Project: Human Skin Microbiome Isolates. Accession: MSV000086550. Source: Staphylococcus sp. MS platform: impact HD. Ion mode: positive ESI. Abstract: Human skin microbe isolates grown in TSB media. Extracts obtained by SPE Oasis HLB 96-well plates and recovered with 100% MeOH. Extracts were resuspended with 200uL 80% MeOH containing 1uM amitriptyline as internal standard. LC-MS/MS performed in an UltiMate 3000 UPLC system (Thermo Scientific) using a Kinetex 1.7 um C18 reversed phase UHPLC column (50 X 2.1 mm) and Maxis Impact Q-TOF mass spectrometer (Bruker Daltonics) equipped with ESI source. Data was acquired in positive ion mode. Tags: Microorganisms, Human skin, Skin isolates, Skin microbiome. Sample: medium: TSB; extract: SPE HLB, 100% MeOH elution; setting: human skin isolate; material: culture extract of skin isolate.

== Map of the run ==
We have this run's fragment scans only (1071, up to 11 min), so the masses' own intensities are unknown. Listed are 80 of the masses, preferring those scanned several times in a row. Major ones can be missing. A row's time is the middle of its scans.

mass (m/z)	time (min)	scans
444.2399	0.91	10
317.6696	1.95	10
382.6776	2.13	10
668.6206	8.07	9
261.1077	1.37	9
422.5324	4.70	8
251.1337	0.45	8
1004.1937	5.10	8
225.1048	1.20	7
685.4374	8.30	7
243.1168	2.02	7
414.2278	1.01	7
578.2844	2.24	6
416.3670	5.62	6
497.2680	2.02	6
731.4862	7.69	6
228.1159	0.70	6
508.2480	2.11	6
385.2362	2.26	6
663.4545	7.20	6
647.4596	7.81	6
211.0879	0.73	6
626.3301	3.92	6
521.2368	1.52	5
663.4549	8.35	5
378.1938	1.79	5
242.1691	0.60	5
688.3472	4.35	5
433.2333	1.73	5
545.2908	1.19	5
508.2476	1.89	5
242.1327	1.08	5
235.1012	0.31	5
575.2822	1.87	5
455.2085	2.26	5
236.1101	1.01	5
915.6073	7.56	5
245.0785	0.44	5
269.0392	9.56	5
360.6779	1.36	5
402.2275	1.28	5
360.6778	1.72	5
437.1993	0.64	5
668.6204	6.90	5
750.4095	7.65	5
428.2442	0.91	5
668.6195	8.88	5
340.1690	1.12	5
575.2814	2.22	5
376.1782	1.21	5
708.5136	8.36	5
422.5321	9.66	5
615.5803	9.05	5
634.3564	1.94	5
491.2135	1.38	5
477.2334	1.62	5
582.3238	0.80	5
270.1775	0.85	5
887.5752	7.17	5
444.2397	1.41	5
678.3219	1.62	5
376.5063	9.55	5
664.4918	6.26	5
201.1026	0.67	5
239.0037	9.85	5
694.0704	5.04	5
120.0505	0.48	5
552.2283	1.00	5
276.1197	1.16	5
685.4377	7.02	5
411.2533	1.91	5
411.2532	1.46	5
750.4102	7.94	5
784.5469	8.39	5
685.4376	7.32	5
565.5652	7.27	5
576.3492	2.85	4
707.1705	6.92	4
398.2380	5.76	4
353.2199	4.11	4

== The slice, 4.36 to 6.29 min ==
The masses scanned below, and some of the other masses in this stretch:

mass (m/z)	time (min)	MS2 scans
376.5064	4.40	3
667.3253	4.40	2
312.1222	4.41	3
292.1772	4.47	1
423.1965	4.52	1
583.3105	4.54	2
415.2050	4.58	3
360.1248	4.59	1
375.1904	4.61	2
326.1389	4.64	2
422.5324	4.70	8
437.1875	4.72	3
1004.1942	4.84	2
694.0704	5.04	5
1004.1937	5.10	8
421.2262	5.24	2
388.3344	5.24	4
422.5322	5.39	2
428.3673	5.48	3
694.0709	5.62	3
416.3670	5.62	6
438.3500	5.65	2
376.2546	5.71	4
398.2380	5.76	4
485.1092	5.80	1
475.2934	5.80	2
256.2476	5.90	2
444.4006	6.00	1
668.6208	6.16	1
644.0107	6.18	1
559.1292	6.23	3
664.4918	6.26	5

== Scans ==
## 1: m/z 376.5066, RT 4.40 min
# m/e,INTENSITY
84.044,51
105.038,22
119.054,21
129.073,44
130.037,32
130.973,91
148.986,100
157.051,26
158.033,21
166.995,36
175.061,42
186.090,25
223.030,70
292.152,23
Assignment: Reads as inorganic or metal-containing ion. A better scan would help confirm this.

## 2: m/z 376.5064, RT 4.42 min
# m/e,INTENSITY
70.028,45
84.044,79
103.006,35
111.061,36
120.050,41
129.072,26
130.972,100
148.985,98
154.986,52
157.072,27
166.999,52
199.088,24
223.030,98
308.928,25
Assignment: Reads as inorganic or metal-containing ion. A better scan would help confirm this.

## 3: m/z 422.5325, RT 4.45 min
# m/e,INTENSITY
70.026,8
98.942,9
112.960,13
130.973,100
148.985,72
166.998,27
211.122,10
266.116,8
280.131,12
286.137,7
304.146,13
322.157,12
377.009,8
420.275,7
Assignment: Reads as inorganic or metal-containing ion.

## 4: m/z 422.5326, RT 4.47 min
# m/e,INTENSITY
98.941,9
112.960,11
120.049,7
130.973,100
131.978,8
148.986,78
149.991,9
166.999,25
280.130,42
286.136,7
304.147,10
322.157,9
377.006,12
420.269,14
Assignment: Reads as inorganic or metal-containing ion. A better scan would help confirm this.

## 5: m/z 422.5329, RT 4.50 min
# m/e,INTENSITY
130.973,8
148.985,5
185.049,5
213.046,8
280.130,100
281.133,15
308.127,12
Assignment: Reads as inorganic or metal-containing ion. A better scan would help confirm this.

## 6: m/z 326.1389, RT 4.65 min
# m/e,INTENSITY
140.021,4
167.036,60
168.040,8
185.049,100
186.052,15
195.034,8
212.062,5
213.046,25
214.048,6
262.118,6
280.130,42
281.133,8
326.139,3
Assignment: C19H20NO4+; most likely C19H19NO4 as [M+H]+. No structure assigned.

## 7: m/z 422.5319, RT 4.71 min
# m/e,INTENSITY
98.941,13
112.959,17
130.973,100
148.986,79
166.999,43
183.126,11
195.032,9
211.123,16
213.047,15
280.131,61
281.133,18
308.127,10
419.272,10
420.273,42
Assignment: Reads as inorganic or metal-containing ion. A better scan would help confirm this.

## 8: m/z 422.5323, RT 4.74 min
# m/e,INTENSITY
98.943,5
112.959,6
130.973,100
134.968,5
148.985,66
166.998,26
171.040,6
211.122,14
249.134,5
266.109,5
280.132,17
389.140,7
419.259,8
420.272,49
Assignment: Reads as inorganic or metal-containing ion.

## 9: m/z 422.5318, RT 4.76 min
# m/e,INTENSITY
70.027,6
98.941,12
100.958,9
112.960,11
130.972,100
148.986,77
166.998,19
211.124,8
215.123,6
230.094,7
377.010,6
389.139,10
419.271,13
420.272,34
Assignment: Reads as inorganic or metal-containing ion.

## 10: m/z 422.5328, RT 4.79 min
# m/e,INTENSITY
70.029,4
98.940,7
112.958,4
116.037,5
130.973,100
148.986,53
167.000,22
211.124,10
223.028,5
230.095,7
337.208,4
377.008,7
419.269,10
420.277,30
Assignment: Reads as inorganic or metal-containing ion.

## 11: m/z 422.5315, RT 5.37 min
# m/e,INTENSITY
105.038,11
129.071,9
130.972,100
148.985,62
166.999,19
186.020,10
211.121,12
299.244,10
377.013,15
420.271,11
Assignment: Reads as inorganic or metal-containing ion.

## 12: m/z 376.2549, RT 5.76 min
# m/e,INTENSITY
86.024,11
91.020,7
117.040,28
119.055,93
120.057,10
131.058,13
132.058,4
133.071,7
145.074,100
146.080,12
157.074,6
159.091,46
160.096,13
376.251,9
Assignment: Fragments with one fitting formula: 159.091 C10H11N2+, 86.024 C3H4NO2+. Often a marker: 159.091 (tryptophan immonium); isomers are possible. Formula: undetermined. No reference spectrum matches.

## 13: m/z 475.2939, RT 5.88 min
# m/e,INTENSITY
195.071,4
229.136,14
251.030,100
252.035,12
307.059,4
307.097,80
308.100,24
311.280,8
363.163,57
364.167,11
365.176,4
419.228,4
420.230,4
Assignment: Best ion formula, uncertain: C26H35N8O+. This ion alone may not settle the call. Some main peaks are unassigned, so the spectrum may be mixed.

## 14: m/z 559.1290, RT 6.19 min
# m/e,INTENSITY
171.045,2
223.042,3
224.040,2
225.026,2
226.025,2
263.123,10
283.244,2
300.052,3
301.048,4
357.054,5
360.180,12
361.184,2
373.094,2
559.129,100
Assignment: Best ion formula, uncertain: C26H25ClN6NaO3S+. A better scan would help confirm this.
Ranked candidates for C26H25ClN6O3S [M+Na]+:
  N#CCCN(C1CCCC1)S(=O)(=O)c1ccc(Nc2ncc3c(n2)-c2ccc(Cl)cc2NC(=O)C3)cc1, p=8%
  [C-]#[N+]CCN(C1CCCC1)S(=O)(=O)c1ccc(Nc2ncc3c(n2)-c2ccc(Cl)cc2NC(=O)C3)cc1, p=3%
  none of these, p=89%

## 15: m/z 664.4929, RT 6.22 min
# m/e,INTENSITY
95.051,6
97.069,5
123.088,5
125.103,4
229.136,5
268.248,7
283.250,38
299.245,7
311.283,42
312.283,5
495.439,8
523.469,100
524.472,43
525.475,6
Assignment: The ion is C35H71NO8P+.

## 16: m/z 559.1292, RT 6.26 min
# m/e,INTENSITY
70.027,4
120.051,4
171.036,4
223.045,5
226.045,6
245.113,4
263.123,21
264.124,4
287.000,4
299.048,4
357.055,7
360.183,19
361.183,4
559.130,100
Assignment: Best ion formula, uncertain: C26H25ClN6NaO3S+. A better scan would help confirm this.
Ranked candidates for C26H25ClN6O3S [M+Na]+:
  N#CCCN(C1CCCC1)S(=O)(=O)c1ccc(Nc2ncc3c(n2)-c2ccc(Cl)cc2NC(=O)C3)cc1, p=8%
  [C-]#[N+]CCN(C1CCCC1)S(=O)(=O)c1ccc(Nc2ncc3c(n2)-c2ccc(Cl)cc2NC(=O)C3)cc1, p=3%
  none of these, p=89%
Assigned peaks:
  559.130 C26H25ClN6NaO3S+ precursor
  360.183 C21H22N5O+
  226.045 C11H13ClNS+
  171.036 C4H12ClN2OS+
  70.027 CH5NNaO+

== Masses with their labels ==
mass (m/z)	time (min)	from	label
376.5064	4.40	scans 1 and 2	probably an inorganic or metal-containing ion
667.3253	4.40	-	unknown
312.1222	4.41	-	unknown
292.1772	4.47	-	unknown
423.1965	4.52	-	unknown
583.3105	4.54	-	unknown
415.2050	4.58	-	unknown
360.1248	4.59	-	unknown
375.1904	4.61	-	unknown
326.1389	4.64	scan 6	probably C19H19NO4 [M+H]+
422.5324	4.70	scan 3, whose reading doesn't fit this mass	unknown
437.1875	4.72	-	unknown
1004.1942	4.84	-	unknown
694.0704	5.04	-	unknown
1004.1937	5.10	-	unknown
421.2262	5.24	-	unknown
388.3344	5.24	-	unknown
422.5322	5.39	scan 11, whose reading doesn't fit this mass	unknown
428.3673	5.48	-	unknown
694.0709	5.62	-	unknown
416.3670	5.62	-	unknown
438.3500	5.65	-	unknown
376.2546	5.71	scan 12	unknown
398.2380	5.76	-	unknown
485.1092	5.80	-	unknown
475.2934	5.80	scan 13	tentatively C26H35N8O+ (the spectrum may be mixed)
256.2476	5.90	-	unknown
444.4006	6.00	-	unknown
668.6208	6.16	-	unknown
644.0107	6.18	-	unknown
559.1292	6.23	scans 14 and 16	tentatively C26H25ClN6NaO3S+
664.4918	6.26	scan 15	probably C35H71NO8P+